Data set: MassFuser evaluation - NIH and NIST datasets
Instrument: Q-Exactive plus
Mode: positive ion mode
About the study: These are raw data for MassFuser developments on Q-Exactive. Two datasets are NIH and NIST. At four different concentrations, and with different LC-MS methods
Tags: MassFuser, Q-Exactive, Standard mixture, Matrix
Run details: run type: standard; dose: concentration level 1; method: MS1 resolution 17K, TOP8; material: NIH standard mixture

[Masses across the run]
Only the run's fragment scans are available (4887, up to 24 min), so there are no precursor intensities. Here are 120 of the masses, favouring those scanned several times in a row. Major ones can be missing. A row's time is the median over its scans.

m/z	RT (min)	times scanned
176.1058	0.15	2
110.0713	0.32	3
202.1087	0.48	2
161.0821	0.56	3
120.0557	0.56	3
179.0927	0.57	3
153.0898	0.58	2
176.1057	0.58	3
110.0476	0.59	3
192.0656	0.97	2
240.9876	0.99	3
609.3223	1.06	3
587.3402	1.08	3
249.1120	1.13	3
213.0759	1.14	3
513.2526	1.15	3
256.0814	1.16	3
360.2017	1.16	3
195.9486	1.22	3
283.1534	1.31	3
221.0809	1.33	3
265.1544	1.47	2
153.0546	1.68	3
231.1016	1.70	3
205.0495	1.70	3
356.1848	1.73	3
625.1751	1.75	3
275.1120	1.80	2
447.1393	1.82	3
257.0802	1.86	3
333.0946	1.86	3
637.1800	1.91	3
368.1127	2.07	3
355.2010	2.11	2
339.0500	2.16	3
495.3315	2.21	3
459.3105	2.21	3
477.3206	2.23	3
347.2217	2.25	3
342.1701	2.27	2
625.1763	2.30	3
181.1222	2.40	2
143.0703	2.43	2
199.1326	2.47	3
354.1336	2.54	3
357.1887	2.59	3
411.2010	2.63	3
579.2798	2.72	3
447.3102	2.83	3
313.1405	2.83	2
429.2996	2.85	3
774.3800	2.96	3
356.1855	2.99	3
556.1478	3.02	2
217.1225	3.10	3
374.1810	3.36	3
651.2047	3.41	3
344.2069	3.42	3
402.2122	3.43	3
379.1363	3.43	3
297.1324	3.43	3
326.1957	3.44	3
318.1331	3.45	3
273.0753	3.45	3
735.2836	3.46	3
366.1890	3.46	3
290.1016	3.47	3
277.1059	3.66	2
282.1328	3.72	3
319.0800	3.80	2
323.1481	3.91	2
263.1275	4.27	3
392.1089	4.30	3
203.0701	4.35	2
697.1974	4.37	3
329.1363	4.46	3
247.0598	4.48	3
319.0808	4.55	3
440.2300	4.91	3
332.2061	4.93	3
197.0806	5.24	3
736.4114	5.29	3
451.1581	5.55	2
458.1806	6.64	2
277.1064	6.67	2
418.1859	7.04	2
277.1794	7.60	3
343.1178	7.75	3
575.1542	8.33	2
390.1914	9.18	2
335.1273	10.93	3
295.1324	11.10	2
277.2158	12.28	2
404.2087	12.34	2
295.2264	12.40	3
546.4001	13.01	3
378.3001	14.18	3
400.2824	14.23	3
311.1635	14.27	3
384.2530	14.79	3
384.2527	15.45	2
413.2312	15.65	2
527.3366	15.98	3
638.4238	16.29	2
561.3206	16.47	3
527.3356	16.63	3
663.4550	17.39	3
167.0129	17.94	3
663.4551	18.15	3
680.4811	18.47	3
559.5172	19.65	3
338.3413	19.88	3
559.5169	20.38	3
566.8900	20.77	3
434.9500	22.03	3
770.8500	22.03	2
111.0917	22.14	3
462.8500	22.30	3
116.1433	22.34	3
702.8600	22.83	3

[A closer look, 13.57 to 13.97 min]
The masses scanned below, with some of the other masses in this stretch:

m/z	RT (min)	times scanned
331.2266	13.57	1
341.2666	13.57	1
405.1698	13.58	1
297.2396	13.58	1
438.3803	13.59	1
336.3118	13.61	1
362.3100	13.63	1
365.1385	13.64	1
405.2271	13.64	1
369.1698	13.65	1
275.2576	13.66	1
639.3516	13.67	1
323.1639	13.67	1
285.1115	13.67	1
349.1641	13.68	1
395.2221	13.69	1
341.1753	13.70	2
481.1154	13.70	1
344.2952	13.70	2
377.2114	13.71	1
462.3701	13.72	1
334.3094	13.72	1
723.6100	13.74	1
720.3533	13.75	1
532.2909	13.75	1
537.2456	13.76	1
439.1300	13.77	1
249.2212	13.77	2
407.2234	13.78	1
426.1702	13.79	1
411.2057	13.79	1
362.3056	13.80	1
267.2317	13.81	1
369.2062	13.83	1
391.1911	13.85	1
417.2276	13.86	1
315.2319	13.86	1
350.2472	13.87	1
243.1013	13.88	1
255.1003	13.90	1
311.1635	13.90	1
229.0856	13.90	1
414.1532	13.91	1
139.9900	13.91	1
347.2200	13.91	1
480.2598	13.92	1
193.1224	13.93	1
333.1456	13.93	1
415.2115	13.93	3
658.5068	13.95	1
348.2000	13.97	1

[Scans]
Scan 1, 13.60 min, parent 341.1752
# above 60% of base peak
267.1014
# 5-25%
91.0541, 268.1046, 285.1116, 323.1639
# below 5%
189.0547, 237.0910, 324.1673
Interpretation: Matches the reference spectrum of 2-hydroxy-4-methoxy-3-(3-methylbut-2-enyl)-6-(2-phenylethyl)benzoic acid. Formula C21H24O4, ion [M+H]+, structure c1c(CCc2ccccc2)c(C(=O)O)c(O)c(CC=C(C)C)c1OC. (Stilbenes)

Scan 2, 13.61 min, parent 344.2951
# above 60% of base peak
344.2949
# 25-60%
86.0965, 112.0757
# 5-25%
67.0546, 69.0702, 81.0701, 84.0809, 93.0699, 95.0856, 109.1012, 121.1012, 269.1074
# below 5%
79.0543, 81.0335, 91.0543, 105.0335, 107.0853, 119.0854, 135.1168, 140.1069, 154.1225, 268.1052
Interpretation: Likely the lipid FA 18:4 amide of piperidine (C23H37NO, [M+H]+). Confidence 0.75.

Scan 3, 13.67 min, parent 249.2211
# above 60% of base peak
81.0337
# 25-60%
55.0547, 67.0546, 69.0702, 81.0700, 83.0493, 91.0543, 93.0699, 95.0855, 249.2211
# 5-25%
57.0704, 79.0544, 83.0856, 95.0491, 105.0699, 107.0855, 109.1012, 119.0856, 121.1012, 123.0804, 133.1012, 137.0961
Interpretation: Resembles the [M+H-H2O]+ spectrum of FA 18:1 (m/z 265.2526); the precursor differs by -CH4. That gives C17H29O+. The formula is firmer than the structure.

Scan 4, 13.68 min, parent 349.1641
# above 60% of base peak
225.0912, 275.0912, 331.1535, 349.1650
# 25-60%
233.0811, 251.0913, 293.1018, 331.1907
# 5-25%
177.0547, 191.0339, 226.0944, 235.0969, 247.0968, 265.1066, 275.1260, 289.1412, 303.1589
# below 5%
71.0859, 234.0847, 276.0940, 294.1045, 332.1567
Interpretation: The ion is C19H25O6+. Confidence 1.00.

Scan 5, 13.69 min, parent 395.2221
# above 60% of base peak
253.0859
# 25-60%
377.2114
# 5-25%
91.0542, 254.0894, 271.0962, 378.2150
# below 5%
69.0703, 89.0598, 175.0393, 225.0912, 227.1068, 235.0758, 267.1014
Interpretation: The ion is C25H31O4+. Confidence 1.00. Likely class: Stilbenes.

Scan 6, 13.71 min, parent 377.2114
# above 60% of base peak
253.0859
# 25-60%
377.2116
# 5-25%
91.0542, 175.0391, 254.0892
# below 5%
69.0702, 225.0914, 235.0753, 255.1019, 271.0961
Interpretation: The ion is C25H29O3+. Confidence 0.99.
Structure candidates for C25H30O4 [M+H-H2O]+, most likely first:
- 0.25 CC(C)=CCCC(C)=CCc1c(O)cc(CCc2ccccc2)c(C(=O)O)c1O
- 0.75 something else

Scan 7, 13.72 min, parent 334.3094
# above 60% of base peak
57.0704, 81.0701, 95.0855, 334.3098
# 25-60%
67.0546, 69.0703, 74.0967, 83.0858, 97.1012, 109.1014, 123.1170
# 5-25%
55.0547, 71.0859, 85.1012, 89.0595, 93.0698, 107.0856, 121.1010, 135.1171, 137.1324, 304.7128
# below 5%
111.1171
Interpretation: The ion is C22H40NO+. Confidence 1.00. Likely class: Fatty Acyls.

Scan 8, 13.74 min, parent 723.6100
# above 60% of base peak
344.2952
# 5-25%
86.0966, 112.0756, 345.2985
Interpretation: Tentative formulas, best first: C39H83N2O9+ 0.15. Fragments with one fitting formula: 86.0966 C5H12N+.

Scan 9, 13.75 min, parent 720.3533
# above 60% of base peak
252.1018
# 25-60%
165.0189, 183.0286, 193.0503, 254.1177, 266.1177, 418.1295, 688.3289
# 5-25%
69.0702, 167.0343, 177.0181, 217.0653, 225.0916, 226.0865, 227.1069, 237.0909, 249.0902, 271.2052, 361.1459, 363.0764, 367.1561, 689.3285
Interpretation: Tentative formulas, best first: C44H50NO8+ 0.31. Neutral losses: CH4O to 688.3289. Fragments with one fitting formula: 69.0702 C5H9+.

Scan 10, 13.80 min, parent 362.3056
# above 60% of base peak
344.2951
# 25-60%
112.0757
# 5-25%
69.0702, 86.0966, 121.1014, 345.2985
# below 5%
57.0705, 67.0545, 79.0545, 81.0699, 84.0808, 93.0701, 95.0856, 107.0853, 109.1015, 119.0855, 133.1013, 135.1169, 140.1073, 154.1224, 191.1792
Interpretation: The ion is C23H40NO2+. Confidence 1.00.

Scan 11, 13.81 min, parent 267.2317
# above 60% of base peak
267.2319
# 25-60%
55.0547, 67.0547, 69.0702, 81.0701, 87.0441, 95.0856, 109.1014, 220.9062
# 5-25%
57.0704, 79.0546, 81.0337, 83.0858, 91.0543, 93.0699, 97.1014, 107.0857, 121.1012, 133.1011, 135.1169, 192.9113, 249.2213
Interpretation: The ion is C17H31O2+. Confidence 1.00.

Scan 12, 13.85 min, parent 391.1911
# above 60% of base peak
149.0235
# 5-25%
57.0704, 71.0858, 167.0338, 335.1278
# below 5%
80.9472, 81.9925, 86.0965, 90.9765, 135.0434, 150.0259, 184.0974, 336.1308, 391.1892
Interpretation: C25H26O4, seen as [M+H]+. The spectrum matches Licoflavone B, c1c(-c2cc(=O)c3cc(CC=C(C)C)c(O)cc3o2)ccc(O)c1CC=C(C)C (MSI level 2). Class: Flavonoids.

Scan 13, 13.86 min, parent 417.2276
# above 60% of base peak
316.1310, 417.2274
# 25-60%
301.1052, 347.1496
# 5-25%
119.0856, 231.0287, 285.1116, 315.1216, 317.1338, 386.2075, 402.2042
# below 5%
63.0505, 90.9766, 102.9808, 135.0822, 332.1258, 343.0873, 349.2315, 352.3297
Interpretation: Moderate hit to schisandrin A, COc1c(OC)c(OC)cc2c1-c1c(cc(OC)c(OC)c1OC)CC(C)C(C)C2; C24H32O6 as [M+H]+. The formula is firmer than the structure. Belongs to Tannins.

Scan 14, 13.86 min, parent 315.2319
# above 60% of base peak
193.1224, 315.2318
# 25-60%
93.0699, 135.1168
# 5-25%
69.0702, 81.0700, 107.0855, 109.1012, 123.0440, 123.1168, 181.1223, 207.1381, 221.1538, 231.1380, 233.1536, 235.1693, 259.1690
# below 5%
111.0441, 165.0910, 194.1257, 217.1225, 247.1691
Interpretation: C21H31O2+; most likely C21H30O2 as [M+H]+. No structure assigned. Confidence 0.95.
Structure candidates for C21H30O2 [M+H]+, most likely first:
- 0.21 delta9-Tetrahydrocannabinol, CCCCCc1cc(O)c2c(c1)OC(C)(C)C1CCC(C)=CC21
- 0.19 Cannabidiol, C=C(C)C1CCC(C)=CC1c1c(O)cc(CCCCC)cc1O
- 0.04 Isotetrahydrocannabinol, C=C(C)C1CCC2(C)CC1c1c(O)cc(CCCCC)cc1O2
- 0.04 C=C(C)C1CCC=C(C)C1c1c(O)cc(CCCCC)cc1O
- 0.04 CC=CC1CCC(C)=CC1c1c(O)cc(CCCCC)cc1O
- 0.48 something else

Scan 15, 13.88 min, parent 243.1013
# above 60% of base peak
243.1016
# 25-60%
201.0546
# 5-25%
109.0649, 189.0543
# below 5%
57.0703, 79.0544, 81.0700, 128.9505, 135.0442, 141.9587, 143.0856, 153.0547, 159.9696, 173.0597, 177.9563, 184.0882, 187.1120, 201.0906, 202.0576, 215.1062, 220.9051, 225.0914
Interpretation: The ion is C15H15O3+. Confidence 1.00. Likely class: Coumarins and derivatives.

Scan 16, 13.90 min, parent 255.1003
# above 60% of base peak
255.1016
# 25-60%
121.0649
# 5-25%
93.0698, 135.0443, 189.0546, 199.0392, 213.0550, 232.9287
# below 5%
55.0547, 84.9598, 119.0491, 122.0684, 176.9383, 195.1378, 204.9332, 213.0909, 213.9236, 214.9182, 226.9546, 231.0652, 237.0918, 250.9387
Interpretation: The ion is C16H15O3+. Confidence 0.98.

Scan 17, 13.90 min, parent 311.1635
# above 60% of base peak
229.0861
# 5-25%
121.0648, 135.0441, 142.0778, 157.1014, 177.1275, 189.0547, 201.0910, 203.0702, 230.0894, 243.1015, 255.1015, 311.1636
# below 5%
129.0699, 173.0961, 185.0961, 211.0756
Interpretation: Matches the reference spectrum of 4-ethenyl-4,10-dimethyl-2-(2-methylprop-1-enyl)-2,3-dihydropyrano[3,2-c]chromen-5-one. Formula C20H22O3, ion [M+H]+, structure C=CC1(C)CC(C=C(C)C)Oc2c1c(=O)oc1cccc(C)c21. Class: Coumarins and derivatives.

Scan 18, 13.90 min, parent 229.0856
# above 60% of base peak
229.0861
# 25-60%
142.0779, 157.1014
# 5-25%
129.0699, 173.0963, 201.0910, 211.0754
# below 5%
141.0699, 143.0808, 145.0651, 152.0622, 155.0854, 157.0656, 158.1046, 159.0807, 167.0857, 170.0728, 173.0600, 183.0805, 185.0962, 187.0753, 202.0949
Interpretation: C14H12O3, [M+H]+: trioxsalen or an isomer (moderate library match). Cc1cc2cc3c(C)cc(=O)oc3c(C)c2o1. (Coumarins and derivatives)

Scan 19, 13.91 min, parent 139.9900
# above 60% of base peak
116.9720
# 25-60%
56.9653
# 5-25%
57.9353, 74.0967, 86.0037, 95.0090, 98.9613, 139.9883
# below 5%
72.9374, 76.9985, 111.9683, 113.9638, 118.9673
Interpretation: Reads as inorganic or metal-containing ion. Confidence 0.80.

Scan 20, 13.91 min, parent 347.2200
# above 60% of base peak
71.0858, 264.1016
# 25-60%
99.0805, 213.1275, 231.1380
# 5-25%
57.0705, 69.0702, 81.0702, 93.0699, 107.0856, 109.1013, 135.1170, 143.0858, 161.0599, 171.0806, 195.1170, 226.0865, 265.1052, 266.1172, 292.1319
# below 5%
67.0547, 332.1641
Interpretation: Fragments with one fitting formula: 143.0858 C11H11+, 107.0856 C8H11+, 81.0702 C6H9+, 71.0858 C5H11+, 69.0702 C5H9+.

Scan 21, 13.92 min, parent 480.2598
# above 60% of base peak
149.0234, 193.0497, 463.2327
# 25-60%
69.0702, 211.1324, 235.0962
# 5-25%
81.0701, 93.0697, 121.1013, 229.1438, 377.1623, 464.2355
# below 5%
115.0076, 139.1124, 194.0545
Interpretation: Ion formula probably C25H38NO8+. Confidence 0.56.

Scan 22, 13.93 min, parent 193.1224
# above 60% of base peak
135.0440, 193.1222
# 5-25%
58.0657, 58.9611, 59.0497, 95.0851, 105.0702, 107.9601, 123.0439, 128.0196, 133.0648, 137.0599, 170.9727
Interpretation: The ion is C12H17O2+. Confidence 0.95.
Structure candidates for C12H16O2 [M+H]+, most likely first:
- 0.08 2-propyl-2,3-dihydro-1H-indene-5,6-diol, CCCC1Cc2cc(O)c(O)cc2C1
- 0.07 2-Ethoxy-1-methoxy-4-(1-propenyl)benzene, CC=Cc1ccc(OC)c(OCC)c1
- 0.07 5-(3-methylbutyl)-1,3-benzodioxole, CC(C)CCc1ccc2c(c1)OCO2
- 0.04 4-methyl-3-pent-1-enylbenzene-1,2-diol, CCCC=Cc1c(C)ccc(O)c1O
- 0.74 something else

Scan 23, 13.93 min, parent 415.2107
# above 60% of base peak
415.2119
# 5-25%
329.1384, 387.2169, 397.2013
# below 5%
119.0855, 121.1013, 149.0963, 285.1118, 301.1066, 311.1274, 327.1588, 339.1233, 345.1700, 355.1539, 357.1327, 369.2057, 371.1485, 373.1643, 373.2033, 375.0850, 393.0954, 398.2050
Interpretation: Tentative: Myrtucommulone B (C24H30O6, [M+H]+), CC(C)C(=O)c1c(O)cc(O)c2c1OC1=C(C(=O)C(C)(C)C(=O)C1(C)C)C2C(C)C, or a close isomer. Belongs to Organoheterocyclic compounds > Benzopyrans.

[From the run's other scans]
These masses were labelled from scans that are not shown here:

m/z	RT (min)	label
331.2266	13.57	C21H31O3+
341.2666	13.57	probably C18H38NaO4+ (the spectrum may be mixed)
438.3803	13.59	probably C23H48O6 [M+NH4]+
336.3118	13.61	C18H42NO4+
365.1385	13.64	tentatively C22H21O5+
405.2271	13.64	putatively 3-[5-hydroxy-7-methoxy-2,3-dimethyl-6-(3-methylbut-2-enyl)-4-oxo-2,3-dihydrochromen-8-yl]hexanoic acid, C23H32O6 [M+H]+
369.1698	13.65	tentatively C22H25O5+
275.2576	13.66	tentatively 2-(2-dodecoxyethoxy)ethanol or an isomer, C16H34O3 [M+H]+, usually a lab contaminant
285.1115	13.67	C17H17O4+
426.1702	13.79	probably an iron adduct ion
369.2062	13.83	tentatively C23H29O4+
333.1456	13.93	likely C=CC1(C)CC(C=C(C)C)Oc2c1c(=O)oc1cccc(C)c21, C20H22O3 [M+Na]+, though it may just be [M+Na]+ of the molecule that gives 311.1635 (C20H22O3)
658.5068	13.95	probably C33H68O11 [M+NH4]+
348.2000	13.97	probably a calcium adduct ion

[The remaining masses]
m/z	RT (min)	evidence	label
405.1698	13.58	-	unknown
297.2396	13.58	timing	probably [M+Na]+ of the molecule that gives 275.2576 (tentatively 2-(2-dodecoxyethoxy)ethanol or an isomer), usually a lab contaminant
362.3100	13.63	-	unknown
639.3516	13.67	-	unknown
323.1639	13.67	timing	probably [M+H-H2O]+ of the molecule that gives 341.1753 (C21H24O4)
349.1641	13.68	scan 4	C19H25O6+
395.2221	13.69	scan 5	C25H31O4+
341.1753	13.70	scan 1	putatively 2-hydroxy-4-methoxy-3-(3-methylbut-2-enyl)-6-(2-phenylethyl)benzoic acid, C21H24O4 [M+H]+
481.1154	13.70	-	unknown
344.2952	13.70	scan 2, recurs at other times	likely FA 18:4 amide of piperidine, C23H37NO [M+H]+ (perhaps background, or a peak's tail)
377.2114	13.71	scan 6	C25H29O3+
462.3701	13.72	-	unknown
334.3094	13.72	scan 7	C22H40NO+
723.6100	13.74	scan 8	unknown
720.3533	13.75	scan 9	unknown
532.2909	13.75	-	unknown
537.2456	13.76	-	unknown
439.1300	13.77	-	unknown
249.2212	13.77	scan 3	C17H29O+
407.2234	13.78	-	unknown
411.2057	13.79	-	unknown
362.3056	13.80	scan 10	C23H40NO2+
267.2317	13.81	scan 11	C17H31O2+
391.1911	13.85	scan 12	putatively Licoflavone B, C25H26O4 [M+H]+
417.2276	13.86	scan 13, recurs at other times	tentatively schisandrin A or an isomer, C24H32O6 [M+H]+ (perhaps background, or a peak's tail)
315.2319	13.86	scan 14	probably C21H30O2 [M+H]+
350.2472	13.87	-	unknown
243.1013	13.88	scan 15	C15H15O3+
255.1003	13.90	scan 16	C16H15O3+
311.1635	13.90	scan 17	putatively 4-ethenyl-4,10-dimethyl-2-(2-methylprop-1-enyl)-2,3-dihydropyrano[3,2-c]chromen-5-one, C20H22O3 [M+H]+
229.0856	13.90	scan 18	tentatively trioxsalen or an isomer, C14H12O3 [M+H]+
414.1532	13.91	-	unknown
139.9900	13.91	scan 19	probably an inorganic or metal-containing ion
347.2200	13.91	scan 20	unknown
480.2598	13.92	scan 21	tentatively C25H38NO8+
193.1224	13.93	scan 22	C12H17O2+
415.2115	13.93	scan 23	tentatively Myrtucommulone B or an isomer, C24H30O6 [M+H]+

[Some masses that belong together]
- At 13.66 min, 2 masses probably come from one molecule, tentatively 2-(2-dodecoxyethoxy)ethanol or an isomer (C16H34O3), usually a lab contaminant: 275.2576 [M+H]+ and 297.2396 [M+Na]+.
- At 13.70 min, 2 masses probably come from one molecule, putatively 2-hydroxy-4-methoxy-3-(3-methylbut-2-enyl)-6-(2-phenylethyl)benzoic acid (C21H24O4): 341.1753 [M+H]+ and 323.1639 [M+H-H2O]+.